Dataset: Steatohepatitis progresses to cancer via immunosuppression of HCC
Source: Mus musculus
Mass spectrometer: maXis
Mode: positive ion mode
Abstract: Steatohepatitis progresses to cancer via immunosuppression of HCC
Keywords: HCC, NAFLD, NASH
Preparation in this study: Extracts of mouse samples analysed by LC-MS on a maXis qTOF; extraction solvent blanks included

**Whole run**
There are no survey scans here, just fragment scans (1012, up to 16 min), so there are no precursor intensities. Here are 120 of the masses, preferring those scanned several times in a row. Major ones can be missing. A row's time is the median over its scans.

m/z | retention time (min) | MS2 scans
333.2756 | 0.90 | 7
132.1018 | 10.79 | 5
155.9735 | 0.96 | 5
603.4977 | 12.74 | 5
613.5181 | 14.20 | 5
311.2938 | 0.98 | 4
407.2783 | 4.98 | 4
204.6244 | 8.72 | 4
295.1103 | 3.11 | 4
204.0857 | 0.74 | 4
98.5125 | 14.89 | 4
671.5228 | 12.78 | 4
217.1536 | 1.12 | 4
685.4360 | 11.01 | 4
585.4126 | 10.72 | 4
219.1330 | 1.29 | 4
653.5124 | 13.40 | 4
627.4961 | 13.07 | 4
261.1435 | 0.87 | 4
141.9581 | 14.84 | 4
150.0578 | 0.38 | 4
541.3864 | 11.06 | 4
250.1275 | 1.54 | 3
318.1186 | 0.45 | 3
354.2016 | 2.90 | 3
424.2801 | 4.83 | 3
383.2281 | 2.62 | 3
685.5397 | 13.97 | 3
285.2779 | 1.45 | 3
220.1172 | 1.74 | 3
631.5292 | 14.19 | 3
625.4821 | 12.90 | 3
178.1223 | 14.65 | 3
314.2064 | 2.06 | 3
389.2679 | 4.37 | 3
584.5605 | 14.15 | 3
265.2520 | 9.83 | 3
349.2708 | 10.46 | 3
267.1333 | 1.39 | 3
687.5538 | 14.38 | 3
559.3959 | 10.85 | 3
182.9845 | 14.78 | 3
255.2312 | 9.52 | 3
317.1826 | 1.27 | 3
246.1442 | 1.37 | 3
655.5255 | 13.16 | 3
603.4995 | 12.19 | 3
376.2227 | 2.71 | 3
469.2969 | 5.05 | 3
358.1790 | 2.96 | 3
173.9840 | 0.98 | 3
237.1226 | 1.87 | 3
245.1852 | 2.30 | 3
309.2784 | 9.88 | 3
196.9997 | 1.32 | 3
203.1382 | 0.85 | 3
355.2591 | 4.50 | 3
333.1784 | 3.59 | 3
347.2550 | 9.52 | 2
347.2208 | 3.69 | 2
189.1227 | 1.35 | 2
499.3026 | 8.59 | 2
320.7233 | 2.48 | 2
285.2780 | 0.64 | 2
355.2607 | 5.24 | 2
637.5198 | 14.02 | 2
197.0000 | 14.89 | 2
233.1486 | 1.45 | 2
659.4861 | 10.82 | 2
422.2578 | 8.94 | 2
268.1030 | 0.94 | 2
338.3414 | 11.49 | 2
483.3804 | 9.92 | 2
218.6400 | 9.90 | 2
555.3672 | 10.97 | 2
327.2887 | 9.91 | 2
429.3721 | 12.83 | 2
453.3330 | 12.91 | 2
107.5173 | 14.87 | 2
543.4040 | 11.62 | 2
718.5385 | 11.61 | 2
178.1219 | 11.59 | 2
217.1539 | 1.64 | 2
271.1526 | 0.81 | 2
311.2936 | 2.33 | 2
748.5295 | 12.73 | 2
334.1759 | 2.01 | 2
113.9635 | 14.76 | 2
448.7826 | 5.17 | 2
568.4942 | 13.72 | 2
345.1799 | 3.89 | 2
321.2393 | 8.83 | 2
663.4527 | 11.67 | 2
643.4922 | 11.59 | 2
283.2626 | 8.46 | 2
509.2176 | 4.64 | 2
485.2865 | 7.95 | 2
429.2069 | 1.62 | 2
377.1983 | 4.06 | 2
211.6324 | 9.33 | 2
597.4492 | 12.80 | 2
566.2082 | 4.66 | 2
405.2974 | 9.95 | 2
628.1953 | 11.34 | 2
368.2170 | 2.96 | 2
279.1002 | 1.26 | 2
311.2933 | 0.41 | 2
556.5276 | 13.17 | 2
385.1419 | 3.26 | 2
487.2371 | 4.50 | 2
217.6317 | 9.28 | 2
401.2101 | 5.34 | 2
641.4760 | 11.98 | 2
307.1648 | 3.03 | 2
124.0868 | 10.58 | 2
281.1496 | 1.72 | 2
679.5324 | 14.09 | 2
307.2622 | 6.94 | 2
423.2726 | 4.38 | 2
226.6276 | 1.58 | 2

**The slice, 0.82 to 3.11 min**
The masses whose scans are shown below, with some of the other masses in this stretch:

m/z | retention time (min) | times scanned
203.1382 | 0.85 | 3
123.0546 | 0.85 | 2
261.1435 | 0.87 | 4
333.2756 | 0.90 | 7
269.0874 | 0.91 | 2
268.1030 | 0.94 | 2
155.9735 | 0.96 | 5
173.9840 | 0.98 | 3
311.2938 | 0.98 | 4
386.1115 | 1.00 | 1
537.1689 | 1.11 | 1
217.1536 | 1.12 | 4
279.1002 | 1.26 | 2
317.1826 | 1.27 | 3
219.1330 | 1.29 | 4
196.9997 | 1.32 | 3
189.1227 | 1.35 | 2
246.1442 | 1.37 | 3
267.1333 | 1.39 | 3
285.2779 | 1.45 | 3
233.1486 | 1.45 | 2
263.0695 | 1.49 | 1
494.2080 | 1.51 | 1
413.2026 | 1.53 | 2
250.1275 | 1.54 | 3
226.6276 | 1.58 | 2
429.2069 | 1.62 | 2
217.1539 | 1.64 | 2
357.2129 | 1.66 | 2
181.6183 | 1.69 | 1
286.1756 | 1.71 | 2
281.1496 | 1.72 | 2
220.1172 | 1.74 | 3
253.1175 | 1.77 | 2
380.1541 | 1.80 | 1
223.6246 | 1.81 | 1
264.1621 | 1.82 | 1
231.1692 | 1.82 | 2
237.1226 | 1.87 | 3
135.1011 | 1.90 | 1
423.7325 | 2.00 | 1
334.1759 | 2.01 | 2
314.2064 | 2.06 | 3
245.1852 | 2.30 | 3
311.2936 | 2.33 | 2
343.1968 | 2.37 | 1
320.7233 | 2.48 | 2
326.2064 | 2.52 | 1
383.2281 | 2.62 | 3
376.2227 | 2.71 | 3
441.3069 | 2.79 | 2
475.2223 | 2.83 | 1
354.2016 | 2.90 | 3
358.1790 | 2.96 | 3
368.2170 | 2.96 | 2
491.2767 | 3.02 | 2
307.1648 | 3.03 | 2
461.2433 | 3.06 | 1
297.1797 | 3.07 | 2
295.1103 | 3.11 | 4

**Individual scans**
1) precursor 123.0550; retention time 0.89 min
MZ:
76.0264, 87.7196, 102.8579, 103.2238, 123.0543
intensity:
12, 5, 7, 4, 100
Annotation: Tentative composition C6H7N2O+. A better scan would help confirm this.

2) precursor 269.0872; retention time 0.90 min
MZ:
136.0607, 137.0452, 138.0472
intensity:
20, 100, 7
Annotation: [M+H]+ of C10H12N4O5: Inosine, O=c1nc[nH]c2c1ncn2C1OC(CO)C(O)C1O. Class: Purine nucleosides.
Chance of each structure for C10H12N4O5 [M+H]+: Inosine, O=c1nc[nH]c2c1ncn2C1OC(CO)C(O)C1O 0.91; other 0.09

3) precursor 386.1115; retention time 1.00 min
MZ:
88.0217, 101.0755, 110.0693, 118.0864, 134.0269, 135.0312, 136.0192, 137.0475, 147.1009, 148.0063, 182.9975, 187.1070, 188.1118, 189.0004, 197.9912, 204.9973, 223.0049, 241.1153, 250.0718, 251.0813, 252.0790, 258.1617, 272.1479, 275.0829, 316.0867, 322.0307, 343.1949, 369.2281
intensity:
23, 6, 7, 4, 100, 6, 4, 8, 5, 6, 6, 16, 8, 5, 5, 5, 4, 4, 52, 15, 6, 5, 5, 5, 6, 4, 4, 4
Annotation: Likely NC(CCSCC1OC(n2cnc3c(O)ncnc32)C(O)C1O)C(=O)O (C14H19N5O6S, [M+H]+).
Chance of each structure for C14H19N5O6S [M+H]+: NC(CCSCC1OC(n2cnc3c(O)ncnc32)C(O)C1O)C(=O)O 0.83; other 0.17

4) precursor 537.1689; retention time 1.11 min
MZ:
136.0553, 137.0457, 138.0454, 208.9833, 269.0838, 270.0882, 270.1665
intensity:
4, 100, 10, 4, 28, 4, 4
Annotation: Tentative composition C20H25N8O10+.

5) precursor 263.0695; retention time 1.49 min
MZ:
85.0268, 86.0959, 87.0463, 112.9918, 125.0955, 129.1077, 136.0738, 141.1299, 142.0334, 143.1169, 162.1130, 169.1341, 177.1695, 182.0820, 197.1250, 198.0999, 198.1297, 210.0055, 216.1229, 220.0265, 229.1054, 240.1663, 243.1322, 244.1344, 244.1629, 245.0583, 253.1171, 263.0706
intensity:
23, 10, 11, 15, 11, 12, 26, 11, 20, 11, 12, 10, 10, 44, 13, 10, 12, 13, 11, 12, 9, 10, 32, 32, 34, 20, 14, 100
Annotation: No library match. No confident formula. Mass differences fit H2O to 245.0583. Small ions: 86.0959 C5H12N+. Possible markers: 86.0959 (leucine or isoleucine immonium).

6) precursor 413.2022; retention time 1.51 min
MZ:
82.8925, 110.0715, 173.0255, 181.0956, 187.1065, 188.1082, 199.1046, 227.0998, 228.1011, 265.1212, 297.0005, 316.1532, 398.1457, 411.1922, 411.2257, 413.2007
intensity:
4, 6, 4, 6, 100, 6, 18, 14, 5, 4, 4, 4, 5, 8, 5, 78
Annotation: Ion C18H29N4O7+, likely [M+H]+ of C18H28N4O7; structure open.
Chance of each structure for C18H28N4O7 [M+H]+: CC(NC(=O)C1CCCN1C(=O)C(CCC(=O)O)NC(=O)C1CCCN1)C(=O)O (in silico) 0.20; other 0.80

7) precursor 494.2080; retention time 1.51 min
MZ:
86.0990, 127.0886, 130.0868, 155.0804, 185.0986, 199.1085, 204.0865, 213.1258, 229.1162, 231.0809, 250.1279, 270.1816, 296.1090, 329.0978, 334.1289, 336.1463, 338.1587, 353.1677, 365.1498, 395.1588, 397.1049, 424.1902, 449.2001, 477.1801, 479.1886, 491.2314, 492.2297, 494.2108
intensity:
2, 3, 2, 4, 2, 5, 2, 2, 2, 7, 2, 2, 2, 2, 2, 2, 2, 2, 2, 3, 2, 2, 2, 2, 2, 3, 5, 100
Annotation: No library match. No confident formula. Mass differences fit NH3 to 477.1801. Small ions: 130.0868 C6H12NO2+.

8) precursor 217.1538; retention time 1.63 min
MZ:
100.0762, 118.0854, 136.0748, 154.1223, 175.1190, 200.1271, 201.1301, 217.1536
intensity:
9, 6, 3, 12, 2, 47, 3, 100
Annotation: Ion C10H21N2O3+, likely [M+H]+ of C10H20N2O3; structure open. Class: Carboxylic acids and derivatives.
Chance of each structure for C10H20N2O3 [M+H]+: 2-(5-aminopentanoylamino)-3-methylbutanoic acid, CC(C)C(NC(=O)CCCCN)C(=O)O 0.34; other 0.66

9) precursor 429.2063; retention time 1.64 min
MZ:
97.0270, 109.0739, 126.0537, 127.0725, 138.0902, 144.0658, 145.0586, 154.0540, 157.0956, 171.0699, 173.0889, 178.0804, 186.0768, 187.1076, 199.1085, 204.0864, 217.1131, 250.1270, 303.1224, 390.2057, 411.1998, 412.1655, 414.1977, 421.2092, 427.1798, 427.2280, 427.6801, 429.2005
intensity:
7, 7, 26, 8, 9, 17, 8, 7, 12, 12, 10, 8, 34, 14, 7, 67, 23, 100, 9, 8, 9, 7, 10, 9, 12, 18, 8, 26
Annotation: Tentative composition C16H33N2O11+. Another ion of the same compound would help confirm this.

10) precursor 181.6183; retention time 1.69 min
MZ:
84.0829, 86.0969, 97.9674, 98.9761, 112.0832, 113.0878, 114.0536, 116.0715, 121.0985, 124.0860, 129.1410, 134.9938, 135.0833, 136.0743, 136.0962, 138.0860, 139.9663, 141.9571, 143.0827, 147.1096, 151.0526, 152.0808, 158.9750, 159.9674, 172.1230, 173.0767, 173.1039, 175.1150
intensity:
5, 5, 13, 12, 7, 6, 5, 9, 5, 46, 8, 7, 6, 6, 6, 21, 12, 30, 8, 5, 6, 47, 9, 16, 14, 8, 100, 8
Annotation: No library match. No confident formula.

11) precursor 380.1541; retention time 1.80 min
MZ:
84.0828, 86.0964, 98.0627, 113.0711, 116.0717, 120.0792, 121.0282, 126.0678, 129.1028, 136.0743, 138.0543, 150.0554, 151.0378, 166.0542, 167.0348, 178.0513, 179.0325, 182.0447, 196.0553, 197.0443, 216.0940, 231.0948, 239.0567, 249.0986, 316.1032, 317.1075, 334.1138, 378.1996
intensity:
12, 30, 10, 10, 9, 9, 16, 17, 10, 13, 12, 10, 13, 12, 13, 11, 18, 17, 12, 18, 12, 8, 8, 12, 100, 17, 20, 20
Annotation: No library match. No confident formula. Mass differences fit C2H6O to 334.1138. Small ions: 129.1028 C6H13N2O+, 113.0711 C5H9N2O+, 86.0964 C5H12N+. Possible markers: 86.0964 (leucine or isoleucine immonium).

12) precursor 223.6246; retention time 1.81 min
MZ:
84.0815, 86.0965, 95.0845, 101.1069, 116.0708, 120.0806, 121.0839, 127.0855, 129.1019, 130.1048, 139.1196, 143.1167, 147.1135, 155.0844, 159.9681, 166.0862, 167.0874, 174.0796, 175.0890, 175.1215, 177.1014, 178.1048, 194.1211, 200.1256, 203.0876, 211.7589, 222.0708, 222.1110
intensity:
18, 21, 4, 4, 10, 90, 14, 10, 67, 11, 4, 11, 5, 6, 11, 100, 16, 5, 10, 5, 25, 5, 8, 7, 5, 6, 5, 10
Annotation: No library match. No confident formula.

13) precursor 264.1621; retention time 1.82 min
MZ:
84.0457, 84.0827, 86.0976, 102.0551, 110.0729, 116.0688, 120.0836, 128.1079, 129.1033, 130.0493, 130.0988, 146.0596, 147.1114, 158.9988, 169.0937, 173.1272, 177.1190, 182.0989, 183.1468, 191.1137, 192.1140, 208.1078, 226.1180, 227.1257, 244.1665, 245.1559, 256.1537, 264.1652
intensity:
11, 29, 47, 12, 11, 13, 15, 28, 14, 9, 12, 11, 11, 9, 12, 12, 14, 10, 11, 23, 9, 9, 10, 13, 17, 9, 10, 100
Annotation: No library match. No confident formula. Small ions: 102.0551 C4H8NO2+.

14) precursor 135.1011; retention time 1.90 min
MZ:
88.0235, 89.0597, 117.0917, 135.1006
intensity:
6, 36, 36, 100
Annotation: Peaks explained: 117.0917 C6H13O2+, 89.0597 C4H9O2+. Ion C6H15O3+, likely [M+H]+ of C6H14O3; structure open.
Chance of each structure for C6H14O3 [M+H]+: 2-(2-Ethoxyethoxy)ethanol, CCOCCOCCO 0.33; other 0.67

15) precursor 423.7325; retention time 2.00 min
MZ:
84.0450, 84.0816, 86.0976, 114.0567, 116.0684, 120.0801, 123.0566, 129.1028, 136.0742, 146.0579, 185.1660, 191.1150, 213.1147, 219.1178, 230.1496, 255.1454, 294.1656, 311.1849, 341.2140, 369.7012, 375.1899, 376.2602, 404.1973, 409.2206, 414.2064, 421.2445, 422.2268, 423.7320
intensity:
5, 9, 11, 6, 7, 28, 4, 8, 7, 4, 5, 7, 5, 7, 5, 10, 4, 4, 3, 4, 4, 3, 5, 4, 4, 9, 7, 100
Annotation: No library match. No confident formula. Mass differences fit 3 H2O to 369.7012. Small ions: 129.1028 C6H13N2O+, 120.0801 C8H10N+, 84.0816 C5H10N+, 84.0450 C4H6NO+. Possible markers: 120.0801 (phenylalanine immonium), 84.0816 (lysine or pipecolate immonium), 84.0450 (glutamate or glutamine fragment).

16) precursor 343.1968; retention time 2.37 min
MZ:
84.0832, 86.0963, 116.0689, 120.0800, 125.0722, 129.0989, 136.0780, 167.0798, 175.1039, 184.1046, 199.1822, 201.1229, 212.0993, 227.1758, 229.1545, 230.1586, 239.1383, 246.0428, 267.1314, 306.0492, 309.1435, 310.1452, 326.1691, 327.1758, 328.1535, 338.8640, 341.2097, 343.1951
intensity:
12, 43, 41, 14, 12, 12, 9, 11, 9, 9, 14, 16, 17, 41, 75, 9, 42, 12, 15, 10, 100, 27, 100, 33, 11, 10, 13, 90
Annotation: Assigned ions: 326.1691 C15H24N3O5+, 239.1383 C12H19N2O3+, 229.1545 C11H21N2O3+, 227.1758 C12H23N2O2+, 201.1229 C9H17N2O3+, 86.0963 C5H12N+. Ion C15H27N4O5+, likely [M+H]+ of C15H26N4O5; structure open.

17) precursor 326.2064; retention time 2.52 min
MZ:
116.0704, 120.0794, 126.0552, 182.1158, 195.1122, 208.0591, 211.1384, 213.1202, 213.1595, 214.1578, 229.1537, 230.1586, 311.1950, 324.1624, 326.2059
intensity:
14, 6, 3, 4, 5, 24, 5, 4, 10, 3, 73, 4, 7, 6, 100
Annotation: Ion C16H28N3O4+, likely [M+H]+ of C16H27N3O4; structure open. Class: Polypeptides.
Chance of each structure for C16H27N3O4 [M+H]+: Pro-Pro-Ile, CCC(C)C(NC(=O)C1CCCN1C(=O)C1CCCN1)C(=O)O 0.16; Pro-Pro-Leu, CC(C)CC(NC(=O)C1CCCN1C(=O)C1CCCN1)C(=O)O 0.03; other 0.81

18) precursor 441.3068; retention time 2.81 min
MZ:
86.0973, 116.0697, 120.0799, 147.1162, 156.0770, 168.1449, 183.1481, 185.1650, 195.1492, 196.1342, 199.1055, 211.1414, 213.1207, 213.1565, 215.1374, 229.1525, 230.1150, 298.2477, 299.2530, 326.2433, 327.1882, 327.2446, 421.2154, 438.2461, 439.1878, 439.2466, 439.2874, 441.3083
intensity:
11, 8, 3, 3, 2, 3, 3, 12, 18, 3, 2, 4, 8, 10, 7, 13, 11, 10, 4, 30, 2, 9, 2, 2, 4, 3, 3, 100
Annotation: Fragments: 326.2433 C17H32N3O3+, 195.1492 C11H19N2O+. Ion C22H41N4O5+, likely [M+H]+ of C22H40N4O5; structure open.

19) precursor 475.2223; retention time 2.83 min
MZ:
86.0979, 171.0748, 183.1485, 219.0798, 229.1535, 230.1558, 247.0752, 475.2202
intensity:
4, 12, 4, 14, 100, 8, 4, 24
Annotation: Assigned product ions: 229.1535 C11H21N2O3+, 183.1485 C10H19N2O+, 171.0748 C7H11N2O3+. Ion C20H35N4O7S+, likely [M+H]+ of C20H34N4O7S; structure open.
Chance of each structure for C20H34N4O7S [M+H]+: CCC(C)C(NC(=O)C1CCCN1C(=O)C(CCSC)NC(=O)C(N)CC(=O)O)C(=O)O (in silico) 0.12; CSCCC(NC(=O)C(N)CC(=O)O)C(=O)N1CCCC1C(=O)NC(CC(C)C)C(=O)O (in silico) 0.04; other 0.84

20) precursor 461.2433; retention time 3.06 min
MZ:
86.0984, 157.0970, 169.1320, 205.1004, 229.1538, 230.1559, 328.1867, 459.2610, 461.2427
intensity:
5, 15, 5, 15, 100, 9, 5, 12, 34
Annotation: Ion C20H37N4O6S+, likely [M+H]+ of C20H36N4O6S; structure open.
Chance of each structure for C20H36N4O6S [M+H]+: CCC(C)C(NC(=O)C1CCCN1C(=O)C(CCSC)NC(=O)C(N)C(C)O)C(=O)O (in silico) 0.13; CSCCC(NC(=O)C(N)C(C)O)C(=O)N1CCCC1C(=O)NC(CC(C)C)C(=O)O (in silico) 0.06; other 0.81

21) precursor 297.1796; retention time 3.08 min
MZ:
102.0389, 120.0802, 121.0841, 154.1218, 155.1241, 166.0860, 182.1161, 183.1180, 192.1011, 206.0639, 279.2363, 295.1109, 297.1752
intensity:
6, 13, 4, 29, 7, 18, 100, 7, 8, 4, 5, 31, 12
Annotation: Ion C15H25N2O4+, likely [M+H]+ of C15H24N2O4; structure open.

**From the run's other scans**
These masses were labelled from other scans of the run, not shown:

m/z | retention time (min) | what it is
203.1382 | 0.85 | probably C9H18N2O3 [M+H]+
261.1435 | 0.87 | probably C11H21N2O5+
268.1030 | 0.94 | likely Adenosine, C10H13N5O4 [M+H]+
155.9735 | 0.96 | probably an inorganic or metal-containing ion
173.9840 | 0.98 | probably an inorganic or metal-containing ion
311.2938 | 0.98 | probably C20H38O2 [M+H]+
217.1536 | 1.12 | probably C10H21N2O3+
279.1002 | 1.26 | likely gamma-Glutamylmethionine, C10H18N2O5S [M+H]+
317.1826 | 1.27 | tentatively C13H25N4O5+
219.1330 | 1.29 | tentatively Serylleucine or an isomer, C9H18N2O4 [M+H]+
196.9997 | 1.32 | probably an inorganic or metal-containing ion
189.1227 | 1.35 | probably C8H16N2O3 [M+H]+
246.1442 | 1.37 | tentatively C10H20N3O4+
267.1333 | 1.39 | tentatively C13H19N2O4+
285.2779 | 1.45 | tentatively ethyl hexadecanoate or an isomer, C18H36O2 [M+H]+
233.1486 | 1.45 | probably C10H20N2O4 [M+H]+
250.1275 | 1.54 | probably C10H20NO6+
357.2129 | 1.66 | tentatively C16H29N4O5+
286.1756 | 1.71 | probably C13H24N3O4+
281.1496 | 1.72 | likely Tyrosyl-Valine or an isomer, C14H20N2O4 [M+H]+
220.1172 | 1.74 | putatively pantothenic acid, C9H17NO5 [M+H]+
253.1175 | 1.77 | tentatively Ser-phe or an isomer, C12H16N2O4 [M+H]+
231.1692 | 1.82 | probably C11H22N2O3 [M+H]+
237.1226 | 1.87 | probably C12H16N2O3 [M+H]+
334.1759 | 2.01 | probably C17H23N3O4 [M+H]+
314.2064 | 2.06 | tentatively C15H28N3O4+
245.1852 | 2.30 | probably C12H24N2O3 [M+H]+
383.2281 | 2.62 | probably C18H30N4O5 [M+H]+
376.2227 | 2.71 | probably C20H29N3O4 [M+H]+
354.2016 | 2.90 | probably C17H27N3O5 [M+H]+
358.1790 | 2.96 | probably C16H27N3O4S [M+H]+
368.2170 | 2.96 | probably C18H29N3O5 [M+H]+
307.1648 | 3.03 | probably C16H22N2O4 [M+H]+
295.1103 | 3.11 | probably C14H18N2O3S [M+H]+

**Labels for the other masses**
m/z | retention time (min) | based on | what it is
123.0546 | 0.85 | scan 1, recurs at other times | tentatively C6H7N2O+ (perhaps background, or a peak's tail)
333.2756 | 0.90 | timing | probably [M+Na]+ of the molecule that gives 311.2938 (C20H38O2)
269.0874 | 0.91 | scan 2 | Inosine, C10H12N4O5 [M+H]+
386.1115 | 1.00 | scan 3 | likely NC(CCSCC1OC(n2cnc3c(O)ncnc32)C(O)C1O)C(=O)O, C14H19N5O6S [M+H]+
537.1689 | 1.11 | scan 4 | tentatively C20H25N8O10+
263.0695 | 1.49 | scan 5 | no label
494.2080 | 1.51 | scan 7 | no label
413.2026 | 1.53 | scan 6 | probably C18H28N4O7 [M+H]+
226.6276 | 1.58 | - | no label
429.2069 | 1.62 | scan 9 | tentatively C16H33N2O11+
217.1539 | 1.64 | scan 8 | probably C10H20N2O3 [M+H]+
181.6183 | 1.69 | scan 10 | no label
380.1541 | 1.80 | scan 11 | no label
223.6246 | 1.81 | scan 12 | no label
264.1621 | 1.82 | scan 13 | no label
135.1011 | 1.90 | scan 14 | probably C6H14O3 [M+H]+
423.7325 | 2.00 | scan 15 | no label
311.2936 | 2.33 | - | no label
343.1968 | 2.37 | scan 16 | probably C15H26N4O5 [M+H]+
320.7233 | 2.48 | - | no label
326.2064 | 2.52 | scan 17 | probably C16H27N3O4 [M+H]+
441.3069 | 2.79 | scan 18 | probably C22H40N4O5 [M+H]+
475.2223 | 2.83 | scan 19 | probably C20H34N4O7S [M+H]+
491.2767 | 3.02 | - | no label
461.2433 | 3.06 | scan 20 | probably C20H36N4O6S [M+H]+
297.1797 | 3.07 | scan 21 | probably C15H24N2O4 [M+H]+

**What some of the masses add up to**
- At 0.98 min, 2 masses probably come from one molecule, C20H38O2: 311.2938 [M+H]+ and 333.2756 [M+Na]+.